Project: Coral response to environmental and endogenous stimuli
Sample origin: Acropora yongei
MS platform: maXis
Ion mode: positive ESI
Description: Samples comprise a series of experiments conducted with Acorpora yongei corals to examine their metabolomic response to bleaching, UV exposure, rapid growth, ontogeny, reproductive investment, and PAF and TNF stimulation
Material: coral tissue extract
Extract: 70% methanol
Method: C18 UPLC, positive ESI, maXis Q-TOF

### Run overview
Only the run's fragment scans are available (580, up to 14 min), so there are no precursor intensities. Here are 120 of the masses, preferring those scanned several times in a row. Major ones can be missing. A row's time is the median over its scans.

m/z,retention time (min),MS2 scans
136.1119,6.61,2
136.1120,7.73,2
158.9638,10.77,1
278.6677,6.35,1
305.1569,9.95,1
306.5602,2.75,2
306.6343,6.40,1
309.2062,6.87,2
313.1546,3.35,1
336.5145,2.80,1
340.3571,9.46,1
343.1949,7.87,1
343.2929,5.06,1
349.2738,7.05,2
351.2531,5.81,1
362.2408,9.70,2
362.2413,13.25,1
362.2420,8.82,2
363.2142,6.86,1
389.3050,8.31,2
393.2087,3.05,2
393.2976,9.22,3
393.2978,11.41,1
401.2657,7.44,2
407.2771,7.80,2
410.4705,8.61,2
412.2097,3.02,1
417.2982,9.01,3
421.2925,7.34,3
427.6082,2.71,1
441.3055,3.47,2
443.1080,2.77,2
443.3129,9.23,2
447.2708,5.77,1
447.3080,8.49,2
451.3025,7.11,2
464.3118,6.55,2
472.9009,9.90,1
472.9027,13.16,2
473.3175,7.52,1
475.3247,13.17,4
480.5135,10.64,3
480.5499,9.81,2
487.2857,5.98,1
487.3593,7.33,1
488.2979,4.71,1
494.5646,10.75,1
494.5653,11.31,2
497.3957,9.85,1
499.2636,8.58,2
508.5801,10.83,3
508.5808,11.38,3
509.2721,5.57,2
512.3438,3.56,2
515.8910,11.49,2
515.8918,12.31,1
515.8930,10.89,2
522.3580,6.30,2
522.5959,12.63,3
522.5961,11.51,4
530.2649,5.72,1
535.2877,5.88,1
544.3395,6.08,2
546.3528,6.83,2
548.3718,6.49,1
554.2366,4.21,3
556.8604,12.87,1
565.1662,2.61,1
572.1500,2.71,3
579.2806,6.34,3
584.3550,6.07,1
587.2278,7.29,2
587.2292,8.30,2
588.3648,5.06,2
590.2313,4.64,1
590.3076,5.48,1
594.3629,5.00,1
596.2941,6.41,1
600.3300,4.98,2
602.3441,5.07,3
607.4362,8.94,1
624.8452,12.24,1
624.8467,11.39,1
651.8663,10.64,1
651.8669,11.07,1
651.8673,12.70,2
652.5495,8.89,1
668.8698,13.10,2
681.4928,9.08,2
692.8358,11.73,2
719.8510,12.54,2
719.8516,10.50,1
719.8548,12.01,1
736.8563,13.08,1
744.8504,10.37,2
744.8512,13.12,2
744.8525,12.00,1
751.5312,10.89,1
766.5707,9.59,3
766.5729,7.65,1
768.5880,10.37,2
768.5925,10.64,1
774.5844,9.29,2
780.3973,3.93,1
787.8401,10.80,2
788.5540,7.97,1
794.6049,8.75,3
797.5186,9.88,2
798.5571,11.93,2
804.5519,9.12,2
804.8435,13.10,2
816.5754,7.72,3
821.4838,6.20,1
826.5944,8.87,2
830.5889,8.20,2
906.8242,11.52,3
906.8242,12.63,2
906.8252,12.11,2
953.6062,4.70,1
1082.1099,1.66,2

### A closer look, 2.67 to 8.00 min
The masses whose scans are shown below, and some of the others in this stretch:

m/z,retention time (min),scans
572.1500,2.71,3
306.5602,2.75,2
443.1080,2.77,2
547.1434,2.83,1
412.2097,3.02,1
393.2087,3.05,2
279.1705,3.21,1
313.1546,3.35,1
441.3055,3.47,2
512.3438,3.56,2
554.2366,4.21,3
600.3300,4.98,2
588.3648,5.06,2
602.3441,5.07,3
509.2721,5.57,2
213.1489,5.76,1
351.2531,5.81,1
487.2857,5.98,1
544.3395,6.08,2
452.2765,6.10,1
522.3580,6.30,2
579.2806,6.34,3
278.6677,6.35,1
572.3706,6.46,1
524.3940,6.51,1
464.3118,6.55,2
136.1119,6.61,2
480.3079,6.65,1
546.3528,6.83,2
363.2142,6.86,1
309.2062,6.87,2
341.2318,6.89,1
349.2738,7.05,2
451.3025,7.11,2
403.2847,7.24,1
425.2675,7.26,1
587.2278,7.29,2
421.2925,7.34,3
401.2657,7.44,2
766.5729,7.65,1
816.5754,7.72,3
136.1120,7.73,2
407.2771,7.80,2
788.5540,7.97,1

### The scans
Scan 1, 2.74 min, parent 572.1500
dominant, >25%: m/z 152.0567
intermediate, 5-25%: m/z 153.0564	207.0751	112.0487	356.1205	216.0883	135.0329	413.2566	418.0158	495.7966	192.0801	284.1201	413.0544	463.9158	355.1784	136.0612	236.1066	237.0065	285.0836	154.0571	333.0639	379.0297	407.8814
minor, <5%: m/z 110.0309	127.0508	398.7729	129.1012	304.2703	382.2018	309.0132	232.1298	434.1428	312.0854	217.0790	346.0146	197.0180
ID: Best ion formula, uncertain: C20H27N7O11P+. (p = 0.57).
Fragment ions:
418.0158 C10H9N7O10P+
382.2018 C19H24N7O2+
129.1012 C6H13N2O+
Chance of each structure for C20H26N7O11P [M+H]+:
Cc1cn(C2CC(OP(=O)(O)OCC3OC(n4cnc5c(=O)[nH]c(N)nc54)CC3O)C(CO)O2)c(=O)[nH]c1=O 0.20
Cc1cn(C2CC(CO)C(OP(=O)(O)OCC3OC(n4cnc5c(=O)[nH]c(N)nc54)CC3O)O2)c(=O)[nH]c1=O 0.06
none of these 0.74

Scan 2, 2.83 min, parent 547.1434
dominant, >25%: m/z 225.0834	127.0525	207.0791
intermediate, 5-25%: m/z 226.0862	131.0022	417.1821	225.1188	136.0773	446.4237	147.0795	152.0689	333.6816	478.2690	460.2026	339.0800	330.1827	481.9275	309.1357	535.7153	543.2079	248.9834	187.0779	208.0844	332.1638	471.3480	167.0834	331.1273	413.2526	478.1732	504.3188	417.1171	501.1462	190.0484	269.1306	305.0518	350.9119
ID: Best ion formula, uncertain: C20H28N4O12P+. (p = 0.57).
Fragment ions:
330.1827 C18H24N3O3+
225.1188 C6H17N4O5+
136.0773 C8H10NO+
Chance of each structure for C20H27N4O12P [M+H]+:
Cc1cn(C2CC(O)C(COP(=O)(O)OC3CC(n4cc(C)c(=O)[nH]c4=O)OC3CO)O2)c(=O)[nH]c1=O 0.38
Cc1cn(C2CC(O)C(COP(=O)(O)OCC3OC(n4cc(C)c(=O)[nH]c4=O)CC3O)O2)c(=O)[nH]c1=O 0.05
O=c1ccn(C2CC(COP(=O)(O)OC3C(CO)CC(n4ccc(=O)[nH]c4=O)C3O)C(O)C2O)c(=O)[nH]1 0.03
none of these 0.54

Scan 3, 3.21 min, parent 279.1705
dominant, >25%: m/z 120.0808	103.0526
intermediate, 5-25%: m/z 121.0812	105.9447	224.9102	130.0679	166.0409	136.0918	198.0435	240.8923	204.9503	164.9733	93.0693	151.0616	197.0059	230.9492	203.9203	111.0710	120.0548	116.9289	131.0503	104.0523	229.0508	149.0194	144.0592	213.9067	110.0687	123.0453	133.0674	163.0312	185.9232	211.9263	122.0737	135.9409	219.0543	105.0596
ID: C15H23N2O3+; most likely C15H22N2O3 as [M+H]+. No structure assigned. (p = 0.77).
Fragment ions:
131.0503 C9H7O+
123.0453 C7H7O2+
120.0808 C8H10N+
103.0526 C8H7+
93.0693 C7H9+

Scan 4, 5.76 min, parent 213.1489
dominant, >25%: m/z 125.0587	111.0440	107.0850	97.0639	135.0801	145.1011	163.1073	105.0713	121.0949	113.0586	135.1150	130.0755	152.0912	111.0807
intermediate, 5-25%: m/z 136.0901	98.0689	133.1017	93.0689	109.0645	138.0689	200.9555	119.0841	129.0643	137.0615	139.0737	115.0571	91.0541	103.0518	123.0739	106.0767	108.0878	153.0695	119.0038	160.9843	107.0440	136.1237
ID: Composition C12H21O3+; not identified further. (p = 0.97).
Fragment ions:
145.1011 C11H13+
139.0737 C8H11O2+ (loss of C4H10O)
135.1150 C10H15+ (loss of C2H6O3)
135.0801 C9H11O+
133.1017 C10H13+
125.0587 C7H9O2+ (loss of C5H12O)
119.0841 C9H11+
113.0586 C6H9O2+
111.0807 C7H11O+
111.0440 C6H7O2+
109.0645 C7H9O+
107.0850 C8H11+
105.0713 C8H9+
97.0639 C6H9O+
93.0689 C7H9+
91.0541 C7H7+

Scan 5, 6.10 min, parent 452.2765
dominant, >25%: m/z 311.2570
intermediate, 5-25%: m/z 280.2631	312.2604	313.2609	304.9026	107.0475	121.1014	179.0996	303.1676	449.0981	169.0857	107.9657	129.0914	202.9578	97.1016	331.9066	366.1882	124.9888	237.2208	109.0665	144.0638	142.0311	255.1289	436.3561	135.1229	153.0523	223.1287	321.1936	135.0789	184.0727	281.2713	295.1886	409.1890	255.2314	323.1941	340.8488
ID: Best ion formula, uncertain: C21H43NO7P+. (p = 0.74).
Fragment ions:
311.2570 C19H35O3+
280.2631 C18H34NO+
255.2314 C16H31O2+
237.2208 C16H29O+
184.0727 C5H15NO4P+
169.0857 C9H13O3+
144.0638 C6H10NO3+
135.0789 C9H11O+
129.0914 C7H13O2+
121.1014 C9H13+
109.0665 C7H9O+
107.0475 C7H7O+
97.1016 C7H13+

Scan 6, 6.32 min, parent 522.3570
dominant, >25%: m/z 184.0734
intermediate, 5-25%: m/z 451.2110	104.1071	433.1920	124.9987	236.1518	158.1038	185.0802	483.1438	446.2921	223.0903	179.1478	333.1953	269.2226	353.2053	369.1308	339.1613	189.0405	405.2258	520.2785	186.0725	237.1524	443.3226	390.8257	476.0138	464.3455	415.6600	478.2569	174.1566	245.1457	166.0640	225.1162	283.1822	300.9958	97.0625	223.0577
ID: Composition C26H53NO7P+; not identified further. (p = 0.94).
Fragment ions:
464.3455 C24H51NO5P+ (loss of C2H2O2)
353.2053 C16H34O6P+
185.0802 C9H13O4+
124.9987 C2H6O4P+
104.1071 C5H14NO+

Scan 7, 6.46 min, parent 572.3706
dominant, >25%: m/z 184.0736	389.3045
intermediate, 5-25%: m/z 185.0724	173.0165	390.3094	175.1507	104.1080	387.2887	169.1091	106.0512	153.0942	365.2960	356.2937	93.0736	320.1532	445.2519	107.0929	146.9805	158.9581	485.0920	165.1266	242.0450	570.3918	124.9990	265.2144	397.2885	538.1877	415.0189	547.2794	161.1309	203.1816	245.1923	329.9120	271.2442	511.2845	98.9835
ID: Best ion formula, uncertain: C30H55NO7P+. (p = 0.90).
Fragment ions:
397.2885 C23H42O3P+
389.3045 C25H41O3+
387.2887 C25H39O3+
356.2937 C24H38NO+
271.2442 C20H31+
265.2144 C17H29O2+
245.1923 C17H25O+
203.1816 C15H23+
165.1266 C11H17O+
161.1309 C12H17+
124.9990 C2H6O4P+
106.0512 C3H8NO3+
104.1080 C5H14NO+
98.9835 H4O4P+

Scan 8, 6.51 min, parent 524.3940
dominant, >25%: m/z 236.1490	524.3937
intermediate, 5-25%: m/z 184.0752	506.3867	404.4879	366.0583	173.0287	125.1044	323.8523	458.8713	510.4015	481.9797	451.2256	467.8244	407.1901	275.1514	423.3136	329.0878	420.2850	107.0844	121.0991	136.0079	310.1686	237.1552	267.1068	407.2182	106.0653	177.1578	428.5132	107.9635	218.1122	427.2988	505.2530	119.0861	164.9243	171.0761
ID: Best ion formula, uncertain: C30H54NO6+. (p = 0.57).
Fragment ions:
524.3937 precursor
506.3867 C30H52NO5+ (loss of H2O)
236.1490 C10H22NO5+
184.0752 C12H10NO+
119.0861 C9H11+
107.0844 C8H11+
106.0653 C7H8N+

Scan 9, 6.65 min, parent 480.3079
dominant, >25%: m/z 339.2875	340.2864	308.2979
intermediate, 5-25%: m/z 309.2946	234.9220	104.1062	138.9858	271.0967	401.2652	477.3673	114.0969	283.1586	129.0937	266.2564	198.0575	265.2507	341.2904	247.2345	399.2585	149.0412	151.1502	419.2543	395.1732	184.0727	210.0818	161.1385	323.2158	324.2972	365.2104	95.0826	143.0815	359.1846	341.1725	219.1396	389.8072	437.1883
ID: Composition C23H47NO7P+; not identified further. (p = 0.91).
Fragment ions:
419.2543 C21H40O6P+ (loss of C2H7NO)
401.2652 C18H42O7P+ (loss of C5H5N)
365.2104 C17H34O6P+
341.1725 C14H30O7P+
340.2864 C20H38NO3+
339.2875 C21H39O3+
308.2979 C20H38NO+
271.0967 C9H20O7P+
265.2507 C18H33O+
219.1396 C14H19O2+
184.0727 C5H15NO4P+
104.1062 C5H14NO+

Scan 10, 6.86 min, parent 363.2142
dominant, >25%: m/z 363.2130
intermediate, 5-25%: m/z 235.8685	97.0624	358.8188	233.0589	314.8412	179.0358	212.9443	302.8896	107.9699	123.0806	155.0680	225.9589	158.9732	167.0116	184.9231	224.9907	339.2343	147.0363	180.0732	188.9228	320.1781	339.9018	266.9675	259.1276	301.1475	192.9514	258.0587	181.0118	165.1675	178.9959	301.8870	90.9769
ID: Best ion formula, uncertain: C19H32NaO5+. This ion alone may not settle the call. Much of the strong signal is not assigned to this ion.

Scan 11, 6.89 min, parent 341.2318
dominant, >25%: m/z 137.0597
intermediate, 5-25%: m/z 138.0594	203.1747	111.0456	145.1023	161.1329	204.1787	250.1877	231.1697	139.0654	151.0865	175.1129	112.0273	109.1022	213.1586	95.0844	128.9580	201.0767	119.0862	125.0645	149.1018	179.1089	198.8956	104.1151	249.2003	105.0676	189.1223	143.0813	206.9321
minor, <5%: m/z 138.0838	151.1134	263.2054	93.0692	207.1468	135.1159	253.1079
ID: Best ion formula, uncertain: C19H33O5+. This scan alone may not settle the call. (p = 0.67).
Fragment ions:
201.0767 C9H13O5+
175.1129 C12H15O+
161.1329 C12H17+
151.1134 C10H15O+
145.1023 C11H13+
137.0597 C8H9O2+
135.1159 C10H15+
119.0862 C9H11+
111.0456 C6H7O2+
109.1022 C8H13+
95.0844 C7H11+
93.0692 C7H9+
Chance of each structure for C19H32O5 [M+H]+:
1-(2-hydroxy-5-oxo-2H-furan-3-yl)tridecyl acetate, CCCCCCCCCCCCC(OC(C)=O)C1=CC(=O)OC1O 0.06
11-(4-hydroxy-3-methoxyphenyl)-7-methoxyundecane-1,9-diol, COc1cc(CCC(O)CC(CCCCCCO)OC)ccc1O 0.04
none of these 0.90

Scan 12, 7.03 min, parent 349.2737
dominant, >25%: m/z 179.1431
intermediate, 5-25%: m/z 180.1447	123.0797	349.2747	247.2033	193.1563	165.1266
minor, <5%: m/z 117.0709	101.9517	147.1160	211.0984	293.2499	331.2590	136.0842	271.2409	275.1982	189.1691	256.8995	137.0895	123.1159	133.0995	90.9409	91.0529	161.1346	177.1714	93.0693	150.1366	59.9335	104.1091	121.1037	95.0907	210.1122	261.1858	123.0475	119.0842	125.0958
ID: Composition C22H37O3+; not identified further. (p = 0.92).
Fragment ions:
349.2747 precursor
247.2033 C17H27O+
193.1563 C13H21O+
179.1431 C12H19O+
165.1266 C11H17O+
123.0797 C8H11O+
117.0709 C9H9+
Chance of each structure for C22H36O3 [M+H]+:
12,15-Epoxy-13,14-dimethyleicosa-10,12,14-trienoic acid, CCCCCc1oc(C=CCCCCCCCCC(=O)O)c(C)c1C 0.13
13-(5-pentylfuran-2-yl)tridec-8-enoic acid, CCCCCc1ccc(CCCCC=CCCCCCCC(=O)O)o1 0.03
none of these 0.84

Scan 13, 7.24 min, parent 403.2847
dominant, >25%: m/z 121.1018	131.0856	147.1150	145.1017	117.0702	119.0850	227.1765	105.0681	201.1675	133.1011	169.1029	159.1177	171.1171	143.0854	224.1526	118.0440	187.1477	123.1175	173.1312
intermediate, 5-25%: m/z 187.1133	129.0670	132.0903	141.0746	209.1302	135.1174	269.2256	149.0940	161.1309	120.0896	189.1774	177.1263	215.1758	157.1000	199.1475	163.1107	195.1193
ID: Tentatively the lipid MG 22:6 (C25H38O4, [M+H]+). (p = 0.54).
Fragment ions:
269.2256 C20H29+
209.1302 C16H17+
199.1475 C15H19+
187.1477 C14H19+
187.1133 C13H15O+
177.1263 C12H17O+
173.1312 C13H17+
171.1171 C13H15+
169.1029 C13H13+
163.1107 C11H15O+
161.1309 C12H17+
159.1177 C12H15+
157.1000 C12H13+
147.1150 C11H15+
145.1017 C11H13+
143.0854 C11H11+
135.1174 C10H15+
133.1011 C10H13+
131.0856 C10H11+
123.1175 C9H15+
121.1018 C9H13+
119.0850 C9H11+
117.0702 C9H9+
105.0681 C8H9+

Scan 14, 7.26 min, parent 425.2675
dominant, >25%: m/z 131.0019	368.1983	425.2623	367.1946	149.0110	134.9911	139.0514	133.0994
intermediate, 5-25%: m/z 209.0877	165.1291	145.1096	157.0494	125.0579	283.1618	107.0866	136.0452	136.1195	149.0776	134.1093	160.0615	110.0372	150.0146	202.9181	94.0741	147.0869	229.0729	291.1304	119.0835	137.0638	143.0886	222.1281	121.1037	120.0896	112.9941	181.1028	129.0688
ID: Comes out with scan 13, and the two masses fit one molecule, C25H38O4, as [M+H]+ there and [M+Na]+ here. So this ion is probably C25H38NaO4+.

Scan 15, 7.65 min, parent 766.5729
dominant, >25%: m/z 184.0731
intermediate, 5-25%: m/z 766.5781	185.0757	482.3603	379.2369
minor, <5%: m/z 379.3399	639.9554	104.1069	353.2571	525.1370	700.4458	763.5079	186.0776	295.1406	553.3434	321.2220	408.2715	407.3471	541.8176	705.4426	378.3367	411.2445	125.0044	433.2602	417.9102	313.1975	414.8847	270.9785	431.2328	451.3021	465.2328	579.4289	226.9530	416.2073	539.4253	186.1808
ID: Composition C44H81NO7P+; not identified further. (p = 0.99).
Fragment ions:
766.5781 precursor
482.3603 C24H53NO6P+
379.3399 C28H43+
379.2369 C22H36O3P+
184.0731 C5H15NO4P+
104.1069 C5H14NO+

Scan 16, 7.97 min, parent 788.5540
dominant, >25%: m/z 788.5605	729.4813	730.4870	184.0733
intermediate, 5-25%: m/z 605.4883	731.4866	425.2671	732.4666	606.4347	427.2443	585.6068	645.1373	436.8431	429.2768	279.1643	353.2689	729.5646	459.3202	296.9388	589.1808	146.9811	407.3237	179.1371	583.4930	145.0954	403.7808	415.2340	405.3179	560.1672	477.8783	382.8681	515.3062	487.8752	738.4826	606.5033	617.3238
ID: Best ion formula, uncertain: C44H80NNaO7P+. This ion alone may not settle the call. (p = 0.62).
Fragment ions:
788.5605 precursor
729.4813 C41H71NaO7P+ (loss of C3H9N)
515.3062 C25H49NaO7P+
415.2340 C23H37NaO3P+
146.9811 C2H5NaO4P+

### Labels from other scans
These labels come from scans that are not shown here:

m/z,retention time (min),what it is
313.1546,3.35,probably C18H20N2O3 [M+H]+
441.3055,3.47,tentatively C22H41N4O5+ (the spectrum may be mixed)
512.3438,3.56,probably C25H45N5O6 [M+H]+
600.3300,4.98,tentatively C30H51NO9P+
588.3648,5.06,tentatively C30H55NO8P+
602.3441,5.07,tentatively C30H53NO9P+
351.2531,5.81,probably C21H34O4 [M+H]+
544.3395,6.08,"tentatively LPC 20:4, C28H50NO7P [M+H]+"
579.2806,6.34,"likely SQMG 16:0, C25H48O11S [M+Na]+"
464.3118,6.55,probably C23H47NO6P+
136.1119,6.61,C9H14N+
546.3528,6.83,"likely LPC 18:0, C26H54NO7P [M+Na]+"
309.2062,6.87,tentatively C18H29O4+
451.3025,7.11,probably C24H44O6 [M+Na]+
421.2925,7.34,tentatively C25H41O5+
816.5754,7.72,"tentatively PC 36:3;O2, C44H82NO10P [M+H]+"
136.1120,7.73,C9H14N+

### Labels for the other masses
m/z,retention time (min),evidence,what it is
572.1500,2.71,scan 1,tentatively C20H27N7O11P+
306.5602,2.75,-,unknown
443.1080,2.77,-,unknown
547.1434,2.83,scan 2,tentatively C20H28N4O12P+
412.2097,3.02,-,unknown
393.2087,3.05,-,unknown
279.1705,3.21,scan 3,probably C15H22N2O3 [M+H]+
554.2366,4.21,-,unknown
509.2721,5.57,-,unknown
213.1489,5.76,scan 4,C12H21O3+
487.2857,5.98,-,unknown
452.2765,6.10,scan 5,tentatively C21H43NO7P+
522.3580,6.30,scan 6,C26H53NO7P+
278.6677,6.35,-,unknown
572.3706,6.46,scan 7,tentatively C30H55NO7P+
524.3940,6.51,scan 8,tentatively C30H54NO6+
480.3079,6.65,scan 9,C23H47NO7P+
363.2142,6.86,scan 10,tentatively C19H32NaO5+ (the spectrum may be mixed)
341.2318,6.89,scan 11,tentatively C19H33O5+
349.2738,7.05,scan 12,C22H37O3+
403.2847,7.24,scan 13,"tentatively MG 22:6, C25H38O4 [M+H]+"
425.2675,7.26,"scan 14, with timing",probably [M+Na]+ of the molecule that gives 403.2847 (tentatively MG 22:6)
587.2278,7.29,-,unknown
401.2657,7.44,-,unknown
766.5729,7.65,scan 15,C44H81NO7P+
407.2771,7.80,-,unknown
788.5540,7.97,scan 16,tentatively C44H80NNaO7P+

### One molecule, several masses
- At 7.24 min, 2 masses probably come from one molecule, tentatively MG 22:6 (C25H38O4): 403.2847 [M+H]+ and 425.2675 [M+Na]+.